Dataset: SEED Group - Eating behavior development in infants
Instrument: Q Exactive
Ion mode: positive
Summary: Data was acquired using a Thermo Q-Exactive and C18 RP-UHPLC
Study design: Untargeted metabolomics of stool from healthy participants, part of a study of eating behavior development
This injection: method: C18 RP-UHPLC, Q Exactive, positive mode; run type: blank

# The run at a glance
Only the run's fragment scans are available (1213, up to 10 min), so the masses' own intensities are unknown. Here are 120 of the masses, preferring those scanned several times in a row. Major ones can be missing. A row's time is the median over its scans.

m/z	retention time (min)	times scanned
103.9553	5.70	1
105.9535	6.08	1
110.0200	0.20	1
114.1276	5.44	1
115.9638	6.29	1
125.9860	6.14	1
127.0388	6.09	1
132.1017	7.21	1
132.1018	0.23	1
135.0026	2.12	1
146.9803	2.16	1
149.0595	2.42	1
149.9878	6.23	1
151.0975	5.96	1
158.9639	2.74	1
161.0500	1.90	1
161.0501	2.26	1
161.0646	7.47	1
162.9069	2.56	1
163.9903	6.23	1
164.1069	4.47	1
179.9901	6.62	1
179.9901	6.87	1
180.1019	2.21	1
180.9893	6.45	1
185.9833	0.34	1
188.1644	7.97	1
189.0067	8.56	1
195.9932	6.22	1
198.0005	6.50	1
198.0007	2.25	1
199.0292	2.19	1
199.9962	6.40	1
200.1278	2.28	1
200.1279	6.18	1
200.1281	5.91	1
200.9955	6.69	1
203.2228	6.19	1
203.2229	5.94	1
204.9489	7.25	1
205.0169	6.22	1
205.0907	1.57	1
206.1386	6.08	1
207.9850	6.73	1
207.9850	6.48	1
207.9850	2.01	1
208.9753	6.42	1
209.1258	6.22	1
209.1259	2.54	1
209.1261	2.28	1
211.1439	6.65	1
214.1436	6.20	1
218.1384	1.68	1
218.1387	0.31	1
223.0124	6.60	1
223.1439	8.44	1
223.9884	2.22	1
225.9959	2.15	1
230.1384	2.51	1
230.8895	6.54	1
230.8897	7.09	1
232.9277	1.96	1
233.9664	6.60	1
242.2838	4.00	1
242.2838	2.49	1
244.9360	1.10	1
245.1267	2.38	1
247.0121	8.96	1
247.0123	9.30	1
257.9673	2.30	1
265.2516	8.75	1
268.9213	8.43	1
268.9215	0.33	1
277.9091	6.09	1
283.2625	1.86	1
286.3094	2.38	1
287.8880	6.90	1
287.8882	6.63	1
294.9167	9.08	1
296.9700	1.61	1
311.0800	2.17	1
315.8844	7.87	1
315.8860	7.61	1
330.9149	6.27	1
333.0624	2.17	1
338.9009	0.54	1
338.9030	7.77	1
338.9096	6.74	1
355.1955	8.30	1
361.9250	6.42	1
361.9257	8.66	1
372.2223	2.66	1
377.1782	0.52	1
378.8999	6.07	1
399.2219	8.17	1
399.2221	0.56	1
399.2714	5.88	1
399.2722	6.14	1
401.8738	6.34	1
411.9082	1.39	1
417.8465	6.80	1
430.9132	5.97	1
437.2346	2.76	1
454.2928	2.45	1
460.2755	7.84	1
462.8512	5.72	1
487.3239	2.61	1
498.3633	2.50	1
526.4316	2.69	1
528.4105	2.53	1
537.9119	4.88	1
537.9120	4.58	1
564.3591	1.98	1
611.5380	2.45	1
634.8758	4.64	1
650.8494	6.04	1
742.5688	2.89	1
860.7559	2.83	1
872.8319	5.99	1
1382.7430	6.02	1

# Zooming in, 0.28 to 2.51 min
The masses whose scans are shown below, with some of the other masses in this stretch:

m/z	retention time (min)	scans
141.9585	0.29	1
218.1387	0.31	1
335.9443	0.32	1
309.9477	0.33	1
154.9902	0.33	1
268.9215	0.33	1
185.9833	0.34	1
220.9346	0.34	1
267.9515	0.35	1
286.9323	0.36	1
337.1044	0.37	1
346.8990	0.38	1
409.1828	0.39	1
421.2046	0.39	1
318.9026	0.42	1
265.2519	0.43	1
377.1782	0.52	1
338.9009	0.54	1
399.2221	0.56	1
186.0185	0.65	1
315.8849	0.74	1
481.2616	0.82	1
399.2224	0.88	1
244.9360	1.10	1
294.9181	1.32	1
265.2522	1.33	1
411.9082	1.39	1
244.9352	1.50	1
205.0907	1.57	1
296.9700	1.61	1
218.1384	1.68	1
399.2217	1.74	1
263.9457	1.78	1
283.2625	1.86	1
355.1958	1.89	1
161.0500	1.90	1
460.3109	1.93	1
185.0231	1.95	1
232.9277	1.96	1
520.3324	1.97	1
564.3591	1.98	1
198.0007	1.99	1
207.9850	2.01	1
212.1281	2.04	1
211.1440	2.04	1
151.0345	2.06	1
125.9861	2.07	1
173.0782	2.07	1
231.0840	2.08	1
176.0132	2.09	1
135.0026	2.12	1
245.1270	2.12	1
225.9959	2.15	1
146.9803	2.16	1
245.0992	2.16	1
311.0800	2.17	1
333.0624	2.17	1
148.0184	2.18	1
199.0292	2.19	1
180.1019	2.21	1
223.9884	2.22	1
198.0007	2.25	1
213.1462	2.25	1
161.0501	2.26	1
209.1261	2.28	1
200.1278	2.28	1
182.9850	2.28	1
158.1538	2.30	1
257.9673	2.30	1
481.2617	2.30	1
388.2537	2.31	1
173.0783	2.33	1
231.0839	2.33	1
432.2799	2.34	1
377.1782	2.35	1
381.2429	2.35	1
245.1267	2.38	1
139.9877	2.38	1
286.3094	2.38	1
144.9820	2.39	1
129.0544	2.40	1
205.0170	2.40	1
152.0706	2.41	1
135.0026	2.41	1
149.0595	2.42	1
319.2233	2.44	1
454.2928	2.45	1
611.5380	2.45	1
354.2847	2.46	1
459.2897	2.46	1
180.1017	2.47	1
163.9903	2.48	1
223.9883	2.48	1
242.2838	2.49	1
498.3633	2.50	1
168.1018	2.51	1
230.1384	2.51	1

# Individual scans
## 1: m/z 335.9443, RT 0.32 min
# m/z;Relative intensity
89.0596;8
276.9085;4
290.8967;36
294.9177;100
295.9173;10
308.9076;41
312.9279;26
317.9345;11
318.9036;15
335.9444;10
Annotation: Reads as inorganic or metal-containing ion.

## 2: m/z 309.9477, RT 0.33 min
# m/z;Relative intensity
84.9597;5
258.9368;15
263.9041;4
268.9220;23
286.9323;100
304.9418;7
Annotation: Reads as inorganic or metal-containing ion.

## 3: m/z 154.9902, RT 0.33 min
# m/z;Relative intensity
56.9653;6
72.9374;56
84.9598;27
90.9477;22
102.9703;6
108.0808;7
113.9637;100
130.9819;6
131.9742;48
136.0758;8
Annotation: Reads as inorganic or metal-containing ion.

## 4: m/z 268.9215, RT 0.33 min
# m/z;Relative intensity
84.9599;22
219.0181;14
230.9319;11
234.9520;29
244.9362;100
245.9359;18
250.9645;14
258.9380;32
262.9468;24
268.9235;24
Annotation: Reads as inorganic or metal-containing ion.

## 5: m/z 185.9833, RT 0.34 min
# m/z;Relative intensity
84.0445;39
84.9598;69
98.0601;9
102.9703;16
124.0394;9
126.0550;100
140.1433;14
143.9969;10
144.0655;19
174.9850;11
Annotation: Reads as inorganic or metal-containing ion. A better scan would help confirm this.

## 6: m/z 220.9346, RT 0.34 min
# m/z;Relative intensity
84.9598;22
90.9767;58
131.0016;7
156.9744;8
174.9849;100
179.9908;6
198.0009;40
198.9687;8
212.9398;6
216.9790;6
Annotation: Reads as inorganic or metal-containing ion.

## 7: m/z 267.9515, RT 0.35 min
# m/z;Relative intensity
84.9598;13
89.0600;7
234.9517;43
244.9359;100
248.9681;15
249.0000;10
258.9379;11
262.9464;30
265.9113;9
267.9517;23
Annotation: Reads as inorganic or metal-containing ion.

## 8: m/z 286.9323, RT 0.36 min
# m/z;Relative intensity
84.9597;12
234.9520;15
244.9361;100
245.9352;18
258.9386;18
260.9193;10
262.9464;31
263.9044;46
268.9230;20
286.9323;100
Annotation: Reads as inorganic or metal-containing ion.

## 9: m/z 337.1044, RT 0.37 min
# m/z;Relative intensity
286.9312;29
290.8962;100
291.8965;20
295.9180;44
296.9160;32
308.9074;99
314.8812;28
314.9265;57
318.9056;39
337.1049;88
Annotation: Composition C18H18NaO5+; not identified further. Another ion of the same compound would help confirm this. Some main peaks are unassigned, so the spectrum may be mixed.

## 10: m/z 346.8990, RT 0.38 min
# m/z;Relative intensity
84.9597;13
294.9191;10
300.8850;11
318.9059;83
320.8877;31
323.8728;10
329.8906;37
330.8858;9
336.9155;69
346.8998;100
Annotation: Reads as inorganic or metal-containing ion.

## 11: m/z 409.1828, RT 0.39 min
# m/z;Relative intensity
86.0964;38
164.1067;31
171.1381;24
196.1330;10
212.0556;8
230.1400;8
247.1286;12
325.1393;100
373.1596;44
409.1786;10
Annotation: Ion C16H29N2O10+, likely [M+H]+ of C16H28N2O10; structure open. Class: Carboxylic acids and derivatives.
Peaks: m/z 86.0964 C5H12N+ | m/z 164.1067 C10H14NO+ | m/z 171.1381 C10H19O2+ | m/z 196.1330 C11H18NO2+ | m/z 212.0556 C9H10NO5+ | m/z 247.1286 C10H19N2O5+ | m/z 325.1393 C15H21N2O6+ | m/z 373.1596 C16H25N2O8+ | m/z 409.1786 precursor
Candidates for C16H28N2O10 [M+H]+, with the chance of each: N-(1-deoxyfructos-1-yl)-isoleucyl-aspartate, CCC(C)C(NCC1(O)OCC(O)C(O)C1O)C(=O)NC(CC(=O)O)C(=O)O: 0.24 | CC(C)CC(NCC(=O)C(O)C(O)C(O)CO)C(=O)NC(CC(=O)O)C(=O)O (in silico): 0.04 | other: 0.72

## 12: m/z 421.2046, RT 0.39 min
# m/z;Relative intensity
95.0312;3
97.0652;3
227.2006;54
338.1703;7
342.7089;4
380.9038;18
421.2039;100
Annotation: Ion C17H34NaO10+, likely [M+Na]+ of C17H34O10; structure open. Another ion of the same compound would help confirm this.
Peaks: m/z 97.0652 C6H9O+ | m/z 227.2006 C14H27O2+ | m/z 421.2039 precursor

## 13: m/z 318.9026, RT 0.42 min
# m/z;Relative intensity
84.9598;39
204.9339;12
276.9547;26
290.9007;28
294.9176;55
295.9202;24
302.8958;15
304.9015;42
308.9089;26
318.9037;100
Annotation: Reads as inorganic or metal-containing ion.

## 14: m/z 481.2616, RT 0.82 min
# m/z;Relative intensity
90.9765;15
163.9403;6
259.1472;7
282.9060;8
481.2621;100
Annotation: Composition C20H42NaO11+; not identified further. Another ion of the same compound would help confirm this.

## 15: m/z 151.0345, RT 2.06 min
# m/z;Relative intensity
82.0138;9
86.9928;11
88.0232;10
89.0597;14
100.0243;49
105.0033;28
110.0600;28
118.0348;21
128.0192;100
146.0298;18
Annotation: Probably not a sample metabolite as such: magnesium adduct ion, MgC5H7N2O2+. A better scan would help confirm this.

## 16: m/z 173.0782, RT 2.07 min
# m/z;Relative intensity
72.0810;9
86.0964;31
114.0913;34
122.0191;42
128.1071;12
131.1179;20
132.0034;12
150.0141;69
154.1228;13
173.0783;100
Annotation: No formula scored well. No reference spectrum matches.

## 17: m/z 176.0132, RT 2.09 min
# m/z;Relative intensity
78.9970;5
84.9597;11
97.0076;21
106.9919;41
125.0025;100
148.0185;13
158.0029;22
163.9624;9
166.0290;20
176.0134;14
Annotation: Probably not a sample metabolite as such: calcium adduct ion, CaC6H6N3O+.

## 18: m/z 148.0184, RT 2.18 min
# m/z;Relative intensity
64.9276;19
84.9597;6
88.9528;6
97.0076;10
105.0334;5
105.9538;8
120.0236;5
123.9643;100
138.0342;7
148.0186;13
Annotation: Reads as inorganic or metal-containing ion. A better scan would help confirm this.

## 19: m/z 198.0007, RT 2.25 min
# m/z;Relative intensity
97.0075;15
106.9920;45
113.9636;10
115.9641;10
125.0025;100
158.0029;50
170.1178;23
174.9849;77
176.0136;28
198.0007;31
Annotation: No formula scored well. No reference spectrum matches.

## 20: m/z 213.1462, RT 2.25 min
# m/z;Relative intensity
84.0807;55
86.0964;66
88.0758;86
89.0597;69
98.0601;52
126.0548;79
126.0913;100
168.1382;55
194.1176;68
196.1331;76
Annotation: Low-mass fragments fit 168.1382 C10H18NO+, 89.0597 C4H9O2+. No formula scored well. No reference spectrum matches.

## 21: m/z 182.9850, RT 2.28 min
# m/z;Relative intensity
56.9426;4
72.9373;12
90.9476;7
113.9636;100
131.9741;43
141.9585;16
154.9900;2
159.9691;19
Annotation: Reads as inorganic or metal-containing ion.

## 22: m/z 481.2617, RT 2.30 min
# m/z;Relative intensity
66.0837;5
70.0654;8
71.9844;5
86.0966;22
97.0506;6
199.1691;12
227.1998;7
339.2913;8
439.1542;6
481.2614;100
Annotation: Low-mass fragments fit 97.0506 C3H5N4+, 86.0966 C5H12N+, 70.0654 C4H8N+. No formula scored well. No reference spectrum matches.

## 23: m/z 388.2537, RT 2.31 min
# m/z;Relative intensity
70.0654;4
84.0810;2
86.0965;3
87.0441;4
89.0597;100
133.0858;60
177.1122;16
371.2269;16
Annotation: Likely Octaethylene glycol, OCCOCCOCCOCCOCCOCCOCCOCCO (C16H34O9, [M+NH4]+).
Peaks: m/z 87.0441 C4H7O2+ | m/z 89.0597 C4H9O2+ | m/z 133.0858 C6H13O3+ | m/z 177.1122 C8H17O4+ | m/z 371.2269 C16H35O9+
Candidates for C16H34O9 [M+NH4]+, with the chance of each: Octaethylene glycol, OCCOCCOCCOCCOCCOCCOCCOCCO: 0.90 | other: 0.10

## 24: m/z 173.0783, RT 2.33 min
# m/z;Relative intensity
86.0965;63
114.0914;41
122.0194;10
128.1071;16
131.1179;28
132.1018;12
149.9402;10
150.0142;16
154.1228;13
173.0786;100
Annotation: No formula scored well. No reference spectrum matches.

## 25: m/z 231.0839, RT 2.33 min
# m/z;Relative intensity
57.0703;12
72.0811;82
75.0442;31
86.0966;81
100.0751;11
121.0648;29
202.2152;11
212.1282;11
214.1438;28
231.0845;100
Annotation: Low-mass fragments fit 121.0648 C8H9O+, 75.0442 C3H7O2+, 72.0811 C4H10N+, 57.0703 C4H9+. No formula scored well. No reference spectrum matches.

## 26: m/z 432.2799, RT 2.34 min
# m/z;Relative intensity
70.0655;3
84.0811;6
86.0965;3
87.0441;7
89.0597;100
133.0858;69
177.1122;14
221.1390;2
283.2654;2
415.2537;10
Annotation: Likely Nonaethylene glycol, OCCOCCOCCOCCOCCOCCOCCOCCOCCO (C18H38O10, [M+NH4]+).
Peaks: m/z 87.0441 C4H7O2+ | m/z 89.0597 C4H9O2+ | m/z 133.0858 C6H13O3+ | m/z 177.1122 C8H17O4+ | m/z 415.2537 C18H39O10+
Candidates for C18H38O10 [M+NH4]+, with the chance of each: Nonaethylene glycol, OCCOCCOCCOCCOCCOCCOCCOCCOCCO: 0.87 | other: 0.13

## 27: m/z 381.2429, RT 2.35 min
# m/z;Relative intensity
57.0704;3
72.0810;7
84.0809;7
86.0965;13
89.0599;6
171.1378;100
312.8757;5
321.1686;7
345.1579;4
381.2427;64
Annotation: Low-mass fragments fit 89.0599 C4H9O2+, 86.0965 C5H12N+, 84.0809 C5H10N+, 72.0810 C4H10N+. No formula scored well. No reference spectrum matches.

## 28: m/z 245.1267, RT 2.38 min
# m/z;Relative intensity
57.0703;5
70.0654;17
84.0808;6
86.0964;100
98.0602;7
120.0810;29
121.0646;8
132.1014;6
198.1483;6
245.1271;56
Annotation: Ion formula probably C14H17N2O2+. A better scan would help confirm this.
Peaks: m/z 57.0703 C4H9+ | m/z 70.0654 C4H8N+ | m/z 84.0808 C5H10N+ | m/z 86.0964 C5H12N+ | m/z 98.0602 C5H8NO+ | m/z 120.0810 C8H10N+ | m/z 121.0646 C8H9O+ | m/z 245.1271 precursor
Candidates for C14H16N2O2 [M+H]+, with the chance of each: CCC1NC(C(=O)O)Cc2c1[nH]c1ccccc21: 0.15 | CC1(C)NC(C(=O)O)Cc2c1[nH]c1ccccc21: 0.09 | other: 0.76

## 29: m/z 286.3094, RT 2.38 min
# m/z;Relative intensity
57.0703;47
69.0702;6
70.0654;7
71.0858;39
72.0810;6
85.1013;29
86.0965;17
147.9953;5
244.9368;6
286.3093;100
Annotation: Ion C18H40NO+, likely [M+H]+ of C18H39NO; structure open.
Peaks: m/z 57.0703 C4H9+ | m/z 69.0702 C5H9+ | m/z 70.0654 C4H8N+ | m/z 71.0858 C5H11+ | m/z 72.0810 C4H10N+ | m/z 85.1013 C6H13+ | m/z 86.0965 C5H12N+ | m/z 286.3093 precursor

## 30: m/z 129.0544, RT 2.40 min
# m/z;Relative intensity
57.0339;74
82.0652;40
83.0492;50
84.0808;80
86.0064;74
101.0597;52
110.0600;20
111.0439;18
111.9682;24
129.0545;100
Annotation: Losses from the precursor: H2O to 111.0439, CO to 101.0597, CH2O2 to 83.0492. Low-mass fragments fit 101.0597 C5H9O2+, 83.0492 C5H7O+, 57.0339 C3H5O+. No formula scored well. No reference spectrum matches.

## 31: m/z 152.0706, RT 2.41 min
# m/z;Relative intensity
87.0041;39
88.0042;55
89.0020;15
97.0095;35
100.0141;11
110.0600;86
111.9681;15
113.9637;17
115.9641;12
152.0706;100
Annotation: Ion C8H10NO2+, likely [M+H]+ of C8H9NO2; structure open.

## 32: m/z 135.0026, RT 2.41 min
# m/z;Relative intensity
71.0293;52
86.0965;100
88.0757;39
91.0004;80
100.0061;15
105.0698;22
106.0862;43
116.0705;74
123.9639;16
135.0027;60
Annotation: No formula scored well. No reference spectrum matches.

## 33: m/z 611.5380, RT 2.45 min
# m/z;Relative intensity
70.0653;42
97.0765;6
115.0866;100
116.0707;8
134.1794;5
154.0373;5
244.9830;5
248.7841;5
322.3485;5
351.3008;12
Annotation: Ion C36H71N2O5+, likely [M+H]+ of C36H70N2O5; structure open. Class: Carboxylic acids and derivatives.
Peaks: m/z 70.0653 C4H8N+ | m/z 97.0765 C5H9N2+ | m/z 115.0866 C5H11N2O+ | m/z 116.0707 C5H10NO2+ | m/z 351.3008 C21H39N2O2+
Candidates for C36H70N2O5 [M+H]+, with the chance of each: CCCCCCCCCCCCCC(CC(=O)NC(CCCN)C(=O)O)OC(=O)CCCCCCCCCCCC(C)C (in silico): 0.08 | CC(C)CCCCCCCCCCCC(=O)OC(CCCCCCCCCCC(C)C)CC(=O)NC(CCCN)C(=O)O (in silico): 0.03 | other: 0.89

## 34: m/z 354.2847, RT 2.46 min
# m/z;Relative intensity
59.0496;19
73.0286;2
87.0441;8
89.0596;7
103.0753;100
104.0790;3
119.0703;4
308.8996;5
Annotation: Ion C17H40NO6+, likely [M+NH4]+ of C17H36O6; structure open.
Peaks: m/z 59.0496 C3H7O+ | m/z 87.0441 C4H7O2+ | m/z 89.0596 C4H9O2+ | m/z 103.0753 C5H11O2+ | m/z 119.0703 C5H11O3+
Candidates for C17H36O6 [M+NH4]+, with the chance of each: CCCCOCCOCCOCOCCOCCOCCCC: 0.34 | other: 0.66

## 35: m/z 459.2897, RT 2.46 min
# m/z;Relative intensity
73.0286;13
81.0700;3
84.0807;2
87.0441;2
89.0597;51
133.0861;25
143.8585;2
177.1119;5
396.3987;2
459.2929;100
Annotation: Low-mass fragments fit 133.0861 C6H13O3+, 89.0597 C4H9O2+, 81.0700 C6H9+, 73.0286 C3H5O2+. No formula scored well. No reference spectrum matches.

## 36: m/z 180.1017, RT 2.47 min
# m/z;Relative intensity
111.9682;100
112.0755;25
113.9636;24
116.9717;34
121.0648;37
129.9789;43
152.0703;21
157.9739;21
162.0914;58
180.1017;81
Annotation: Ion C10H14NO2+, likely [M+H]+ of C10H13NO2; structure open.

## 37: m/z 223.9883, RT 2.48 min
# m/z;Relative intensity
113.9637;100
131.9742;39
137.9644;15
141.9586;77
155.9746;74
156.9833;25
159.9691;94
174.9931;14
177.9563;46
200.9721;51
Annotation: Reads as inorganic or metal-containing ion.

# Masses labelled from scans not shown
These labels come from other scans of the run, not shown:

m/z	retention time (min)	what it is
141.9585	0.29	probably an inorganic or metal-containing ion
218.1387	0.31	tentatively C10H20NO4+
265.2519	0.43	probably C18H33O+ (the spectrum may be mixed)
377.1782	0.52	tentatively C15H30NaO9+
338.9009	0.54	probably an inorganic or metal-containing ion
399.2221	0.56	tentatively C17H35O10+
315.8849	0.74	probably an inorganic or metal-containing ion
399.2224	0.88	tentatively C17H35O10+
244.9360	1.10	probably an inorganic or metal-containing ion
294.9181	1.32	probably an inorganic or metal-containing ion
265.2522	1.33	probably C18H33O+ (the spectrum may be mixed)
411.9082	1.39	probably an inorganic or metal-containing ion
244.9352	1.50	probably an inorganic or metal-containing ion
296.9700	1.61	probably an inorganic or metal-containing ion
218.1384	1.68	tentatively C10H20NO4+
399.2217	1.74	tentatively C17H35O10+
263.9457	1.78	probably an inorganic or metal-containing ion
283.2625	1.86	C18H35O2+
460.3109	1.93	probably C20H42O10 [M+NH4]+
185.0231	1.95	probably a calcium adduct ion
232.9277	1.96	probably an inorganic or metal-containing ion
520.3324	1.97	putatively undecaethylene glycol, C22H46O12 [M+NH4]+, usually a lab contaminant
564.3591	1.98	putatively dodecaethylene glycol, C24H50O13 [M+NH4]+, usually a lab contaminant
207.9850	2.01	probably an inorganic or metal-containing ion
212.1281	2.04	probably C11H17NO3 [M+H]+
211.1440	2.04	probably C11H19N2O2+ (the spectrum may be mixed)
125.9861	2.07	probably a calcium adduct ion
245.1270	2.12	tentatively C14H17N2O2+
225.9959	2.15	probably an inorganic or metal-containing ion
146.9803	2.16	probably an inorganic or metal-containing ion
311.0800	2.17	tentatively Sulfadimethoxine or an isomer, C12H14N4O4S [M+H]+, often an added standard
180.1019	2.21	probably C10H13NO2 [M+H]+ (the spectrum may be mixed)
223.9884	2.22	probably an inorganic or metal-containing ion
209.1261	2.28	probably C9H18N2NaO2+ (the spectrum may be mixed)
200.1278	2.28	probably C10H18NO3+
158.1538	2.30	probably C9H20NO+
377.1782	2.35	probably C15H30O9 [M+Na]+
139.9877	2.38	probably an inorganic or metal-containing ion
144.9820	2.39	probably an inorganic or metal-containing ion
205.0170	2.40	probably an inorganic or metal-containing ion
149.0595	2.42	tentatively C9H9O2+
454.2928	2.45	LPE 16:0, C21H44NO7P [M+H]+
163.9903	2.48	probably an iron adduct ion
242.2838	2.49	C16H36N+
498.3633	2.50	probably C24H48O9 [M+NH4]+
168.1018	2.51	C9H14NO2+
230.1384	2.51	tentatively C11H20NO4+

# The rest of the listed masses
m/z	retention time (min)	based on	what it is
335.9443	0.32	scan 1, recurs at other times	probably an inorganic or metal-containing ion (perhaps background, or a peak's tail)
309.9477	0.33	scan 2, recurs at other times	probably an inorganic or metal-containing ion (perhaps background, or a peak's tail)
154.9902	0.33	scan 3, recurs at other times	probably an inorganic or metal-containing ion (perhaps background, or a peak's tail)
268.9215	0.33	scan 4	probably an inorganic or metal-containing ion
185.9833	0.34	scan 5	probably an inorganic or metal-containing ion
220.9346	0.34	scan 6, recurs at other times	probably an inorganic or metal-containing ion (perhaps background, or a peak's tail)
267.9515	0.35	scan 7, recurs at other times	probably an inorganic or metal-containing ion (perhaps background, or a peak's tail)
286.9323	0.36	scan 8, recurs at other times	probably an inorganic or metal-containing ion (perhaps background, or a peak's tail)
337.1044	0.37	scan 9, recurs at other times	probably C18H18NaO5+ (the spectrum may be mixed) (perhaps background, or a peak's tail)
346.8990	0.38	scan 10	probably an inorganic or metal-containing ion
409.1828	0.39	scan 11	probably C16H28N2O10 [M+H]+
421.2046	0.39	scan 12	probably C17H34O10 [M+Na]+
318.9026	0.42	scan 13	probably an inorganic or metal-containing ion
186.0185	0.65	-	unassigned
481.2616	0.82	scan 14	probably C20H42NaO11+
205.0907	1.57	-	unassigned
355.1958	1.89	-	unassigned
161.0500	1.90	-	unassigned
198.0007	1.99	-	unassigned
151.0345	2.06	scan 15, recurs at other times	probably a magnesium adduct ion (perhaps background, or a peak's tail)
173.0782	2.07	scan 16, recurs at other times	unassigned (perhaps background, or a peak's tail)
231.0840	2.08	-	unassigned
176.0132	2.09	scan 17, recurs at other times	probably a calcium adduct ion (perhaps background, or a peak's tail)
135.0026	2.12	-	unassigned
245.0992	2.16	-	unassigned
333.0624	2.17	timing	probably [M+Na]+ of the molecule that gives 311.0800 (tentatively Sulfadimethoxine or an isomer), often an added standard
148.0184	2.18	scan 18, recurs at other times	probably an inorganic or metal-containing ion (perhaps background, or a peak's tail)
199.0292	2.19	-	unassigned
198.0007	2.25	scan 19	unassigned
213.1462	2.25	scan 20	unassigned
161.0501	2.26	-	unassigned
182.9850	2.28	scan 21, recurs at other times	probably an inorganic or metal-containing ion (perhaps background, or a peak's tail)
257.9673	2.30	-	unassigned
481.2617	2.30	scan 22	unassigned
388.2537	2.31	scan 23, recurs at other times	likely Octaethylene glycol, C16H34O9 [M+NH4]+, usually a lab contaminant (perhaps background, or a peak's tail)
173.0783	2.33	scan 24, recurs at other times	unassigned (perhaps background, or a peak's tail)
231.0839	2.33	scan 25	unassigned
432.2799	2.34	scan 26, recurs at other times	likely Nonaethylene glycol, C18H38O10 [M+NH4]+, usually a lab contaminant (perhaps background, or a peak's tail)
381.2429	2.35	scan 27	unassigned
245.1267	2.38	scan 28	tentatively C14H17N2O2+
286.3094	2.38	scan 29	probably C18H39NO [M+H]+
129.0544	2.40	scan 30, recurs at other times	unassigned (perhaps background, or a peak's tail)
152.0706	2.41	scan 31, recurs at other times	probably C8H9NO2 [M+H]+ (perhaps background, or a peak's tail)
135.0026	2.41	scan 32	unassigned
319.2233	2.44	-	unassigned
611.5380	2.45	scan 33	probably C36H70N2O5 [M+H]+
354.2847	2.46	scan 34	probably C17H36O6 [M+NH4]+
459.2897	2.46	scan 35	unassigned
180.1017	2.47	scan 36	probably C10H13NO2 [M+H]+
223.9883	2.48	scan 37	probably an inorganic or metal-containing ion

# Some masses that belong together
- At 2.17 min, 2 masses probably come from one molecule, tentatively Sulfadimethoxine or an isomer (C12H14N4O4S), often an added standard: 311.0800 [M+H]+ and 333.0624 [M+Na]+.